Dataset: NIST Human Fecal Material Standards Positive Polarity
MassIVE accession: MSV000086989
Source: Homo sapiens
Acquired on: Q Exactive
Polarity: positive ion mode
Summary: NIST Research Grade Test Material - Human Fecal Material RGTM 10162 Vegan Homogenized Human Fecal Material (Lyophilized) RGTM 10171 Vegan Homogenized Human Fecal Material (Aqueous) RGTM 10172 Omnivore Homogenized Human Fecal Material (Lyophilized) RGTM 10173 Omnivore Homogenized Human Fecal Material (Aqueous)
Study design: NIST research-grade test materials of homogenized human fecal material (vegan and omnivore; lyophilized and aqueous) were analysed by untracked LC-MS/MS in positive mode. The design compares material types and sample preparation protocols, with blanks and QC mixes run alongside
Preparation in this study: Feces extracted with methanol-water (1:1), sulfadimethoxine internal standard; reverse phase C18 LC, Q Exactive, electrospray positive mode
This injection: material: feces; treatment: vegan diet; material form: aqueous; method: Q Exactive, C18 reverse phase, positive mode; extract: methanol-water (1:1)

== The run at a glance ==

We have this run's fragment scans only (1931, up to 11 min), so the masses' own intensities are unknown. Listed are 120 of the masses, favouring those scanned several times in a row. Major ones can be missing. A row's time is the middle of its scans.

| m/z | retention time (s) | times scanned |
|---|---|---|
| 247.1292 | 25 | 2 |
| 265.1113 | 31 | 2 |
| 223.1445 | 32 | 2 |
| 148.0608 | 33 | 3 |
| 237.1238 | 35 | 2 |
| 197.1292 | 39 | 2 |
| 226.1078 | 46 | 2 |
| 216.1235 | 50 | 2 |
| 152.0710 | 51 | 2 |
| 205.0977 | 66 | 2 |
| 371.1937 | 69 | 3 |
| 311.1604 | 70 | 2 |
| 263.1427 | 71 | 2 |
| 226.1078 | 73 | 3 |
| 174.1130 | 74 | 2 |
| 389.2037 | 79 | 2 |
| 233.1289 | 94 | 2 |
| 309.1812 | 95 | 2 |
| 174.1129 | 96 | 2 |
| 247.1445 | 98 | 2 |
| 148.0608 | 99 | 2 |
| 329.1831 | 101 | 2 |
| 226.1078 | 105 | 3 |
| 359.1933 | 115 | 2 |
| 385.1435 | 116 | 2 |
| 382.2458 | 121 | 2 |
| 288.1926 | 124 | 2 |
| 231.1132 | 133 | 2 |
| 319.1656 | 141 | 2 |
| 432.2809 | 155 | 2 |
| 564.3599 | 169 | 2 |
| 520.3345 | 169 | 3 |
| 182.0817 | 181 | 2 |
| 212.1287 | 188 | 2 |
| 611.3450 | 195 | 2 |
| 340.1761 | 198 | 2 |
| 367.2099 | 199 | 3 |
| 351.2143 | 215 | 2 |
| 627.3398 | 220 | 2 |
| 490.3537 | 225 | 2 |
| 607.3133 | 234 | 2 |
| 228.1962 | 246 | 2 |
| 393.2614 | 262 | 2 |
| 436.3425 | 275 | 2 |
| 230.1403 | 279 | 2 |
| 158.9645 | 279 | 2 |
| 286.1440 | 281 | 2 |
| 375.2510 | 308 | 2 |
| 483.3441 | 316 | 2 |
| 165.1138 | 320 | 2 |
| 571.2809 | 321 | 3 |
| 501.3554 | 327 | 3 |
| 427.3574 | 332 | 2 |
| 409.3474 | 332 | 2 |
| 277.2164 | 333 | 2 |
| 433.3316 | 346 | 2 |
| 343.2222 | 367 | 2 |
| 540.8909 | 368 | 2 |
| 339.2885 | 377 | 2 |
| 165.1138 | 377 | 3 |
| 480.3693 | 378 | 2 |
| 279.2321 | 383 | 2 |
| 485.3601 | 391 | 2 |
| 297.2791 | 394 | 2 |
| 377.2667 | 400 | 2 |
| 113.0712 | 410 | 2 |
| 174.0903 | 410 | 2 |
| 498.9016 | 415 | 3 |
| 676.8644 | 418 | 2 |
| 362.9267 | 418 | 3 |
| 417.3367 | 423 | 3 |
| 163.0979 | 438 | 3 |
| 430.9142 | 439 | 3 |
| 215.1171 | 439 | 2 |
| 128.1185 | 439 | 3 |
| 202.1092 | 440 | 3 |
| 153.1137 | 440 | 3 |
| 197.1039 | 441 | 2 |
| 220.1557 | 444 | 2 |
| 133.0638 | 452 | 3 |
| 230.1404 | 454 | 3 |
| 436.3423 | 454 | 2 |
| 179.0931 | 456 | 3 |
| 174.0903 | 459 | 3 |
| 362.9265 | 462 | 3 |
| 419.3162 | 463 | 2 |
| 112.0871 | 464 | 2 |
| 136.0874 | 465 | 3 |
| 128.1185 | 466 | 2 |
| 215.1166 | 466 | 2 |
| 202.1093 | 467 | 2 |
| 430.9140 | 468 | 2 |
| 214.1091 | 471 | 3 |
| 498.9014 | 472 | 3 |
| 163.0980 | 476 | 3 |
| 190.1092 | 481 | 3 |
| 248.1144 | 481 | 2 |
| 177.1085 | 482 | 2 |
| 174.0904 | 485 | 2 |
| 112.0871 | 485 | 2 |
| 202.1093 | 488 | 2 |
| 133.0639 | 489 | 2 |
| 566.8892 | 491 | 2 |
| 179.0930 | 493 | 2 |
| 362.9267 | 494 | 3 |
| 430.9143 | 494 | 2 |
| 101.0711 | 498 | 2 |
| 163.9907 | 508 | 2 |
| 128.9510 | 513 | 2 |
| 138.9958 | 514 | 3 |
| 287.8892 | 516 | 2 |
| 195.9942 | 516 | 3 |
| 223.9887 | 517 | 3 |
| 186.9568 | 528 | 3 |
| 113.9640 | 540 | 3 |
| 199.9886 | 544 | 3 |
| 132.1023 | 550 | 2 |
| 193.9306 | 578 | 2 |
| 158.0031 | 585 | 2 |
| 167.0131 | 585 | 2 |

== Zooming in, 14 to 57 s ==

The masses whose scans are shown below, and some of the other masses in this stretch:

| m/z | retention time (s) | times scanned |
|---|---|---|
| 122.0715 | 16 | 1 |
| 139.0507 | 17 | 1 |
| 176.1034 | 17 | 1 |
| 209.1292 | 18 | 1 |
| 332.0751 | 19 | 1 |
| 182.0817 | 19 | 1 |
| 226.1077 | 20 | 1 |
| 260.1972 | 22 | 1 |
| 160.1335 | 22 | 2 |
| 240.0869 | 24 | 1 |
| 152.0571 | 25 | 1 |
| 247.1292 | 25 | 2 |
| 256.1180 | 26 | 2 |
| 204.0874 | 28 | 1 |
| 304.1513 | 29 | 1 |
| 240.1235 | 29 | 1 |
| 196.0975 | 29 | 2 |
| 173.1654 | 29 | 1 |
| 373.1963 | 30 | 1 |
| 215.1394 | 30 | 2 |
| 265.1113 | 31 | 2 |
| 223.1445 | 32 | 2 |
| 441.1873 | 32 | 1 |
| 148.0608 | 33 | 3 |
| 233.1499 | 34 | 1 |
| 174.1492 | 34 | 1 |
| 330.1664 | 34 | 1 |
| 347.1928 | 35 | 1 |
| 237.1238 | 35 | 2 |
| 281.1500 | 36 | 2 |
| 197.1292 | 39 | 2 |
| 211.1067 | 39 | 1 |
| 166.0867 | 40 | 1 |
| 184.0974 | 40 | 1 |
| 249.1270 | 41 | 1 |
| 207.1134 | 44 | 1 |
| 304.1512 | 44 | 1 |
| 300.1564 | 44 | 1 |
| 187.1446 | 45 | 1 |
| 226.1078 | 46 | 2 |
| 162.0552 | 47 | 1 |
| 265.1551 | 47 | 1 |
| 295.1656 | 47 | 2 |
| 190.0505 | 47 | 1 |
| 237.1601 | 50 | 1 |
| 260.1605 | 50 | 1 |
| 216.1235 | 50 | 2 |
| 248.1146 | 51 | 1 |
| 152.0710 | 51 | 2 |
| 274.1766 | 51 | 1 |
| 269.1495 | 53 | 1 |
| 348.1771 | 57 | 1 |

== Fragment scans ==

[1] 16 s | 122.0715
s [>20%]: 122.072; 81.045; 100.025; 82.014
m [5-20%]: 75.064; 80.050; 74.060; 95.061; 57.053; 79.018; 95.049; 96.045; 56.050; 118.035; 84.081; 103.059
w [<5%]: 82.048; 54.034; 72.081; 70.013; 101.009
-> Composition C6H8N3+; not identified further. Confidence 1.00.
Peak assignments:
  54.034 = C3H4N+ (loss of C3H4N2)
  56.050 = C3H6N+ (loss of C3H2N2)
  80.050 = C5H6N+ (loss of CH2N2)
  81.045 = C4H5N2+ (loss of C2H3N)
  95.061 = C5H7N2+ (loss of HCN)
  122.072 = C6H8N3+ precursor

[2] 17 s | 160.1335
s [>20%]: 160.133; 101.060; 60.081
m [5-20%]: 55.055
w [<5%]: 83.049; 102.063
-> Composition C8H18NO2+; not identified further. Confidence 1.00.
Peak assignments:
  55.055 = C4H7+
  60.081 = C3H10N+
  83.049 = C5H7O+
  101.060 = C5H9O2+ (loss of C3H9N)
  160.133 = C8H18NO2+ precursor

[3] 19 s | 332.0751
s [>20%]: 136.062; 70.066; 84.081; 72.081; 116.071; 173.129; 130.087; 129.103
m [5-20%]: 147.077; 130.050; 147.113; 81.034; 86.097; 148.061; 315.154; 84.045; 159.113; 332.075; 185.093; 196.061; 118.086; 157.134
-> Best ion formula, uncertain: C11H19KNO8+. This ion alone may not settle the call. Confidence 0.76.
Peak assignments:
  70.066 = C4H8N+
  72.081 = C4H10N+
  81.034 = C5H5O+
  84.045 = C4H6NO+
  84.081 = C5H10N+
  86.097 = C5H12N+
  116.071 = C5H10NO2+
  118.086 = C5H12NO2+
  130.050 = C5H8NO3+
  130.087 = C6H12NO2+
  148.061 = C5H10NO4+
  196.061 = C9H10NO4+
  332.075 = C11H19KNO8+ precursor

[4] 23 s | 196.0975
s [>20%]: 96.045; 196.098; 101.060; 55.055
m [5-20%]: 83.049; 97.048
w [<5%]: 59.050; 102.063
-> Composition C10H14NO3+; not identified further. Confidence 0.99.
Peak assignments:
  55.055 = C4H7+
  59.050 = C3H7O+
  83.049 = C5H7O+
  96.045 = C5H6NO+
  101.060 = C5H9O2+ (loss of C5H5NO)
  196.098 = C10H14NO3+ precursor
Candidates for C10H13NO3 [M+H]+, with the chance of each:
  5-(4-oxo-1-pyridinyl)pentanoic acid, O=C(O)CCCCn1ccc(=O)cc1 14%
  O=C([O-])CCCC[n+]1cccc(O)c1 (in silico) 3%
  none of these 83%

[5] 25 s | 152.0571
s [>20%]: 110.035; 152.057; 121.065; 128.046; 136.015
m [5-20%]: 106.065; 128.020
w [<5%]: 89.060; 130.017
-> Composition C5H6N5O+; not identified further. Confidence 0.94.
Peak assignments:
  110.035 = C4H4N3O+ (loss of CH2N2)
  152.057 = C5H6N5O+ precursor

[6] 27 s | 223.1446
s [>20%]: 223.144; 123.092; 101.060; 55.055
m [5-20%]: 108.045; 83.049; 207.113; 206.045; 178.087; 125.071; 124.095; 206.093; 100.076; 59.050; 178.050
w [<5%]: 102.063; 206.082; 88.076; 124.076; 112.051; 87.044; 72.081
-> Composition C12H19N2O2+; not identified further. Confidence 0.96.
Peak assignments:
  55.055 = C4H7+
  59.050 = C3H7O+
  83.049 = C5H7O+
  100.076 = C5H10NO+
  101.060 = C5H9O2+
  108.045 = C6H6NO+
  123.092 = C7H11N2+
  125.071 = C6H9N2O+ (loss of C6H10O)
  178.087 = C10H12NO2+ (loss of C2H7N)
  207.113 = C11H15N2O2+ (loss of CH4)
  223.144 = C12H19N2O2+ precursor

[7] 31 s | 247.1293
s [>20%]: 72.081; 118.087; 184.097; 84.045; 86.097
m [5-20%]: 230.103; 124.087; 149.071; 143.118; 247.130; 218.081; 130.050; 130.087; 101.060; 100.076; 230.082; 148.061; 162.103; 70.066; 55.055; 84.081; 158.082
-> Likely formula C10H18N2O5 ([M+H]+, ion C10H19N2O5+). Confidence 0.98. Likely class: Carboxylic acids and derivatives.
Peak assignments:
  55.055 = C4H7+
  70.066 = C4H8N+
  72.081 = C4H10N+
  84.045 = C4H6NO+
  84.081 = C5H10N+
  86.097 = C5H12N+
  100.076 = C5H10NO+
  101.060 = C5H9O2+
  118.087 = C5H12NO2+
  130.050 = C5H8NO3+
  130.087 = C6H12NO2+
  143.118 = C7H15N2O+
  148.061 = C5H10NO4+ (loss of C5H9NO)
  149.071 = C8H9N2O+
  158.082 = C7H12NO3+ (loss of C3H7NO2)
  184.097 = C9H14NO3+ (loss of CH5NO2)
  230.103 = C10H16NO5+ (loss of NH3)
  247.130 = C10H19N2O5+ precursor
Candidates for C10H18N2O5 [M+H]+, with the chance of each:
  gamma-glutamylvaline, CC(C)C(NC(=O)CCC(N)C(=O)O)C(=O)O 24%
  2-amino-5-[[(1S)-1-carboxybutyl]amino]-5-oxopentanoic acid, CCCC(NC(=O)CCC(N)C(=O)O)C(=O)O 5%
  none of these 71%

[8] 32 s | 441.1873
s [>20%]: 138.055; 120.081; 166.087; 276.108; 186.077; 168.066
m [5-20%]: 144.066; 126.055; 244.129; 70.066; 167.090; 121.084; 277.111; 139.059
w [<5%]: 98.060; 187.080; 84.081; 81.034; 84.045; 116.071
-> Likely formula C20H28N2O9 ([M+H]+, ion C20H29N2O9+). Confidence 0.97.
Peak assignments:
  70.066 = C4H8N+
  81.034 = C5H5O+
  84.081 = C5H10N+
  98.060 = C5H8NO+
  120.081 = C8H10N+
  126.055 = C6H8NO2+
  138.055 = C7H8NO2+
  144.066 = C6H10NO3+
  166.087 = C9H12NO2+
  168.066 = C8H10NO3+
  186.077 = C8H12NO4+
  276.108 = C11H18NO7+

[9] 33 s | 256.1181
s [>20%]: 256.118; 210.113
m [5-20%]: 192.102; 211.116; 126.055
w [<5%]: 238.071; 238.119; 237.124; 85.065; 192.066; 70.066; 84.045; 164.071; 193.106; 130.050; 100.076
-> Likely formula C12H17NO5 ([M+H]+, ion C12H18NO5+). Confidence 0.91. Likely class: Carboxylic acids and derivatives.
Peak assignments:
  70.066 = C4H8N+
  85.065 = C5H9O+
  126.055 = C6H8NO2+
  192.066 = C10H10NO3+
  192.102 = C11H14NO2+ (loss of CH2O2 + H2O)
  210.113 = C11H16NO3+ (loss of CH2O2)
  256.118 = C12H18NO5+ precursor

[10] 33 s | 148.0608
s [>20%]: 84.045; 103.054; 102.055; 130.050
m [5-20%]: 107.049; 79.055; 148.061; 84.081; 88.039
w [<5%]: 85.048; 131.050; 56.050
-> [M+H]+ of C5H9NO4: glutamic acid, NC(CCC(=O)O)C(=O)O. Confidence 0.90. Likely class: Carboxylic acids and derivatives.
Peak assignments:
  84.045 = C4H6NO+ (loss of CH2O2 + H2O)
  88.039 = C3H6NO2+ (loss of C2H4O2)
  102.055 = C4H8NO2+ (loss of CH2O2)
  130.050 = C5H8NO3+ (loss of H2O)
  148.061 = C5H10NO4+ precursor
Candidates for C5H9NO4 [M+H]+, with the chance of each:
  glutamic acid, NC(CCC(=O)O)C(=O)O 90%
  none of these 10%

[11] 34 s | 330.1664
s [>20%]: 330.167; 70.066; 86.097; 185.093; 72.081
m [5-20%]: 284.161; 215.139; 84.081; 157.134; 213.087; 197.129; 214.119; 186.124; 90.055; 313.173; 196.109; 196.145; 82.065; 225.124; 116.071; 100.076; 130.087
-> Likely formula C14H23N3O6 ([M+H]+, ion C14H24N3O6+). Confidence 0.99.
Peak assignments:
  70.066 = C4H8N+
  72.081 = C4H10N+
  82.065 = C5H8N+
  84.081 = C5H10N+
  86.097 = C5H12N+
  90.055 = C3H8NO2+
  100.076 = C5H10NO+
  116.071 = C5H10NO2+
  130.087 = C6H12NO2+
  157.134 = C8H17N2O+
  185.093 = C8H13N2O3+
  186.124 = C8H16N3O2+
  196.109 = C9H14N3O2+
  196.145 = C10H18N3O+
  197.129 = C10H17N2O2+
  213.087 = C9H13N2O4+
  214.119 = C9H16N3O3+
  215.139 = C10H19N2O3+
  225.124 = C11H17N2O3+
  284.161 = C13H22N3O4+ (loss of CH2O2)
  330.167 = C14H24N3O6+ precursor
Candidates for C14H23N3O6 [M+H]+, with the chance of each:
  Pro-Asp-Val, CC(C)C(NC(=O)C(CC(=O)O)NC(=O)C1CCCN1)C(=O)O 9%
  Asp-Pro-Val, CC(C)C(NC(=O)C1CCCN1C(=O)C(N)CC(=O)O)C(=O)O 7%
  none of these 84%

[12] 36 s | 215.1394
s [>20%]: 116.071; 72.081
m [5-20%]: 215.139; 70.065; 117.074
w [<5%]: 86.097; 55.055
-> Neutral formula C10H18N2O3 ([M+H]+); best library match Valylproline, SMILES CC(C)C(N)C(=O)N1CCCC1C(=O)O. Belongs to Carboxylic acids and derivatives.
Peak assignments:
  55.055 = C4H7+
  70.065 = C4H8N+ pyrrolinium (proline/pyrrolidine immonium)
  72.081 = C4H10N+ valine immonium
  86.097 = C5H12N+
  116.071 = C5H10NO2+ (piece *N1CCCC1C(=O)O)
  215.139 = C10H19N2O3+ precursor

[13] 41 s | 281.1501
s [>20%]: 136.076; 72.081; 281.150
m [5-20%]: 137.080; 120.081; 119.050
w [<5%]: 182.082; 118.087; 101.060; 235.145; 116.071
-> Composition C14H21N2O4+; not identified further. Confidence 1.00. Likely class: Carboxylic acids and derivatives.
Peak assignments:
  72.081 = C4H10N+
  118.087 = C5H12NO2+
  119.050 = C8H7O+
  120.081 = C8H10N+
  136.076 = C8H10NO+
  182.082 = C9H12NO3+ (loss of C5H9NO)
  281.150 = C14H21N2O4+ precursor

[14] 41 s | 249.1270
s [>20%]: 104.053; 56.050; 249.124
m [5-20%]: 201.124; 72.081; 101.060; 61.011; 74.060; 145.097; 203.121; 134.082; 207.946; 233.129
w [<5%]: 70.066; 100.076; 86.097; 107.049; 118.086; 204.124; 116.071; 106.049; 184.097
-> Level 3: C10H20N2O3S | [M+H]+ | met-val or isomer | CSCCC(N)C(=O)NC(C(=O)O)C(C)C. Compound class: Organic acids and derivatives > Carboxylic acids and derivatives.
Peak assignments:
  56.050 = C3H6N+
  61.011 = C2H5S+
  70.066 = C4H8N+
  72.081 = C4H10N+
  74.060 = C3H8NO+
  86.097 = C5H12N+
  104.053 = C4H10NS+
  116.071 = C5H10NO2+
  118.086 = C5H12NO2+
  184.097 = C9H14NO3+
  201.124 = C9H17N2O3+ (loss of CH4S)
  203.121 = C9H19N2OS+ (loss of CH2O2)

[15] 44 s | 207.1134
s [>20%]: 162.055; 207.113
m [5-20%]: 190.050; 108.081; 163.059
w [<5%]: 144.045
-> Composition C11H15N2O2+; not identified further. Confidence 0.97.
Peak assignments:
  108.081 = C7H10N+ (loss of C4H5NO2)
  144.045 = C9H6NO+
  162.055 = C9H8NO2+ (loss of C2H7N)
  207.113 = C11H15N2O2+ precursor

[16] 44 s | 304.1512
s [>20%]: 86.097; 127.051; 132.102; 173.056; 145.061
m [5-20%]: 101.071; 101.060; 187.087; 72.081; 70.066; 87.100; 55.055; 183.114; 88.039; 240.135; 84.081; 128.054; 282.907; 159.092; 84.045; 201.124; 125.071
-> Likely formula C12H21N3O6 ([M+H]+, ion C12H22N3O6+). Confidence 0.94.
Peak assignments:
  55.055 = C4H7+
  70.066 = C4H8N+
  72.081 = C4H10N+
  84.045 = C4H6NO+
  84.081 = C5H10N+
  86.097 = C5H12N+
  88.039 = C3H6NO2+
  101.060 = C5H9O2+
  101.071 = C4H9N2O+
  125.071 = C6H9N2O+
  127.051 = C5H7N2O2+
  132.102 = C6H14NO2+
  145.061 = C5H9N2O3+
  159.092 = C10H11N2+
  173.056 = C6H9N2O4+
  183.114 = C9H15N2O2+
  187.087 = C11H11N2O+
  201.124 = C9H17N2O3+
  240.135 = C11H18N3O3+ (loss of CH2O2 + H2O)
Candidates for C12H21N3O6 [M+H]+, with the chance of each:
  Gly-Asp-Leu, CC(C)CC(NC(=O)C(CC(=O)O)NC(=O)CN)C(=O)O 11%
  Gly-Asp-Ile, CCC(C)C(NC(=O)C(CC(=O)O)NC(=O)CN)C(=O)O 11%
  none of these 78%

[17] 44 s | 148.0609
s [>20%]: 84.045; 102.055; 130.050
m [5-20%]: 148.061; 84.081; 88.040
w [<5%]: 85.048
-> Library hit: glutamic acid; C5H9NO4; [M+H]+; NC(CCC(=O)O)C(=O)O. Class: Organic acids and derivatives > Carboxylic acids and derivatives.
Peak assignments:
  84.045 = C4H6NO+ (loss of CH2O2 + H2O)
  102.055 = C4H8NO2+ (loss of CH2O2)
  130.050 = C5H8NO3+ (loss of H2O)
  148.061 = C5H10NO4+ precursor

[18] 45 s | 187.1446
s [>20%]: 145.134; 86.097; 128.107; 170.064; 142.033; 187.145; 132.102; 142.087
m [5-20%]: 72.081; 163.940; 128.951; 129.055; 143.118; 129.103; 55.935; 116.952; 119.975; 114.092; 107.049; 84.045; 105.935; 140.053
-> [M+H]+ of C9H18N2O2: N-(5-acetamidopentyl)acetamide, CC(=O)NCCCCCNC(C)=O. Confidence 0.92. Likely class: Carboxylic acids and derivatives.
Peak assignments:
  72.081 = C4H10N+
  84.045 = C4H6NO+
  86.097 = C5H12N+
  114.092 = C6H12NO+ (piece *CCCCNC(C)=O)
  128.107 = C7H14NO+ (piece *CCCCCNC(C)=O)
  129.103 = C6H13N2O+ (loss of C3H6O)
  132.102 = C6H14NO2+ (loss of C3H5N)
  142.087 = C7H12NO2+ (loss of C2H7N)
  143.118 = C7H15N2O+ (loss of C2H4O)
  145.134 = C7H17N2O+ (loss of C2H2O)
  187.145 = C9H19N2O2+ precursor
Candidates for C9H18N2O2 [M+H]+, with the chance of each:
  N-(5-acetamidopentyl)acetamide, CC(=O)NCCCCCNC(C)=O 92%
  none of these 8%

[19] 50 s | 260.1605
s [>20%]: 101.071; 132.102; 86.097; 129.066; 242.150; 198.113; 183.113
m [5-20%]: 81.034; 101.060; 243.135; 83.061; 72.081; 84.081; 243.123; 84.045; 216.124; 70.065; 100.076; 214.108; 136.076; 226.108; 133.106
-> Likely formula C11H21N3O4 ([M+H]+, ion C11H22N3O4+). Confidence 0.99. Likely class: Carboxylic acids and derivatives.
Peak assignments:
  70.065 = C4H8N+
  72.081 = C4H10N+
  81.034 = C5H5O+
  83.061 = C4H7N2+
  84.045 = C4H6NO+
  84.081 = C5H10N+
  86.097 = C5H12N+
  100.076 = C5H10NO+
  101.060 = C5H9O2+
  101.071 = C4H9N2O+
  129.066 = C5H9N2O2+
  132.102 = C6H14NO2+
  136.076 = C8H10NO+
  183.113 = C9H15N2O2+ (loss of C2H7NO2)
  198.113 = C10H16NO3+ (loss of CH6N2O)
  214.108 = C10H16NO4+ (loss of CH6N2)
  216.124 = C10H18NO4+ (loss of CH4N2)
  242.150 = C11H20N3O3+ (loss of H2O)
  243.135 = C11H19N2O4+ (loss of NH3)

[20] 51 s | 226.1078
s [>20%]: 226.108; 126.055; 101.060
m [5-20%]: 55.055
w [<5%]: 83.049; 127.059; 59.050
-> Best ion formula, uncertain: C11H16NO4+. Confidence 0.63.
Peak assignments:
  55.055 = C4H7+
  83.049 = C5H7O+
  101.060 = C5H9O2+
  126.055 = C6H8NO2+
  226.108 = C11H16NO4+ precursor
Candidates for C11H15NO4 [M+H]+, with the chance of each:
  5-(3-hydroxy-2-methyl-4-oxo-1-pyridinyl)pentanoic acid, Cc1c(O)c(=O)ccn1CCCCC(=O)O 35%
  none of these 65%

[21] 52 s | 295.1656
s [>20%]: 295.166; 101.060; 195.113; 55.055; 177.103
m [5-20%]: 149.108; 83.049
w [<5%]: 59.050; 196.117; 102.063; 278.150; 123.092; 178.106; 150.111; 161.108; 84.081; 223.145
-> Composition C15H23N2O4+; not identified further. Confidence 0.95.
Peak assignments:
  55.055 = C4H7+
  59.050 = C3H7O+
  83.049 = C5H7O+
  101.060 = C5H9O2+
  123.092 = C7H11N2+
  149.108 = C9H13N2+
  161.108 = C10H13N2+
  177.103 = C10H13N2O+
  195.113 = C10H15N2O2+
  295.166 = C15H23N2O4+ precursor

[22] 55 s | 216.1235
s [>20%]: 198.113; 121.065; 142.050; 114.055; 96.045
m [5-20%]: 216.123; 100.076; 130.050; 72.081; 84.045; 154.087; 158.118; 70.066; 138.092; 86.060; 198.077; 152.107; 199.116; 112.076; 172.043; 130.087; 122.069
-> Likely formula C10H17NO4 ([M+H]+, ion C10H18NO4+). Confidence 0.96.
Peak assignments:
  70.066 = C4H8N+
  72.081 = C4H10N+
  84.045 = C4H6NO+
  86.060 = C4H8NO+
  96.045 = C5H6NO+
  100.076 = C5H10NO+
  112.076 = C6H10NO+
  114.055 = C5H8NO2+
  121.065 = C8H9O+
  130.050 = C5H8NO3+ (loss of C5H10O)
  130.087 = C6H12NO2+ (loss of C4H6O2)
  138.092 = C8H12NO+ (loss of C2H6O3)
  142.050 = C6H8NO3+ (loss of C4H10O)
  152.107 = C9H14NO+ (loss of CH2O2 + H2O)
  154.087 = C8H12NO2+ (loss of C2H6O2)
  158.118 = C8H16NO2+ (loss of C2H2O2)
  198.113 = C10H16NO3+ (loss of H2O)
  216.123 = C10H18NO4+ precursor
Candidates for C10H17NO4 [M+H]+, with the chance of each:
  CC(C)(O)CCN1C(=O)CCC1C(=O)O 42%
  none of these 58%

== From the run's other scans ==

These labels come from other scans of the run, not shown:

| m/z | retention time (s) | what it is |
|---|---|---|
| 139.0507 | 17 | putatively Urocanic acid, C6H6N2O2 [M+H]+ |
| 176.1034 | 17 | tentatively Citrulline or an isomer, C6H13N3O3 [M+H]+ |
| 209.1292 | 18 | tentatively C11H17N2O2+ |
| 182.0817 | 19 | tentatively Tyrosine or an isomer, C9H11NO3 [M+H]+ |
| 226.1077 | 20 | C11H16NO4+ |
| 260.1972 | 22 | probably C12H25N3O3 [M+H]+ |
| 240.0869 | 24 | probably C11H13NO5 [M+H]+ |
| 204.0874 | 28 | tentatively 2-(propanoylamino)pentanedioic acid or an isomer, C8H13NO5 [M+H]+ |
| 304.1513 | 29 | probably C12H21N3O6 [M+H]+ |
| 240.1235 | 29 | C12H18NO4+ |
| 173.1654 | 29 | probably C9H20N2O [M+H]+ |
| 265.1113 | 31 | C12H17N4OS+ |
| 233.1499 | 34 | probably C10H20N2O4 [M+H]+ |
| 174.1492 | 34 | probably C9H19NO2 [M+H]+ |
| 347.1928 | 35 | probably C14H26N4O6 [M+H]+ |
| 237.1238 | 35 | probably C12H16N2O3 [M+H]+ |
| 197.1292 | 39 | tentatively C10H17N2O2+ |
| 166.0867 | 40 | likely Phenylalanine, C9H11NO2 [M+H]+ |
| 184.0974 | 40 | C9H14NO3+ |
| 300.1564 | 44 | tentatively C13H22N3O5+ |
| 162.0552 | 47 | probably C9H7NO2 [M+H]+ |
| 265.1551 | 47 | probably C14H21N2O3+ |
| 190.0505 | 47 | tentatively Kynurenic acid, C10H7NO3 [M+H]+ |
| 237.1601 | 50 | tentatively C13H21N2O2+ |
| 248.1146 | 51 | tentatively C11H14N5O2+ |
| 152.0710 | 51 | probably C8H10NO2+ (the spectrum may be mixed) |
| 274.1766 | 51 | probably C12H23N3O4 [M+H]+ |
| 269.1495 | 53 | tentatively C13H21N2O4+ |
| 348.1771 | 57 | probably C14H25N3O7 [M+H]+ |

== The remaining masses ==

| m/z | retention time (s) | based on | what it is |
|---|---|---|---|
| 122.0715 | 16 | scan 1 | C6H8N3+ |
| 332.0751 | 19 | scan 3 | tentatively C11H19KNO8+ |
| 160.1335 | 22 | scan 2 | C8H18NO2+ |
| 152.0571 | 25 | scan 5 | C5H6N5O+ |
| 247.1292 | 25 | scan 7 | probably C10H18N2O5 [M+H]+ |
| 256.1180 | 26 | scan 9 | probably C12H17NO5 [M+H]+ |
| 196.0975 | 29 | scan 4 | C10H14NO3+ |
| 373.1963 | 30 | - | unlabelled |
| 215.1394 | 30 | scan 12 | putatively Valylproline, C10H18N2O3 [M+H]+ |
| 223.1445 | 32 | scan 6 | C12H19N2O2+ |
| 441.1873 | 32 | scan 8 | probably C20H28N2O9 [M+H]+ |
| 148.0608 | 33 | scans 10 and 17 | glutamic acid, C5H9NO4 [M+H]+ |
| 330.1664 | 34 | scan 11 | probably C14H23N3O6 [M+H]+ |
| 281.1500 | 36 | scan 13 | C14H21N2O4+ |
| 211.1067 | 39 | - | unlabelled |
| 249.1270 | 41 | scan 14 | tentatively met-val or an isomer, C10H20N2O3S [M+H]+ |
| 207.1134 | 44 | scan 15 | C11H15N2O2+ |
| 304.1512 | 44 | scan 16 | probably C12H21N3O6 [M+H]+ |
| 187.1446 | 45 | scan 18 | N-(5-acetamidopentyl)acetamide, C9H18N2O2 [M+H]+ |
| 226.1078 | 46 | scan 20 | tentatively C11H16NO4+ |
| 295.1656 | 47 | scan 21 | C15H23N2O4+ |
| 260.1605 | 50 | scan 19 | probably C11H21N3O4 [M+H]+ |
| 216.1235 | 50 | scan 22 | probably C10H17NO4 [M+H]+ |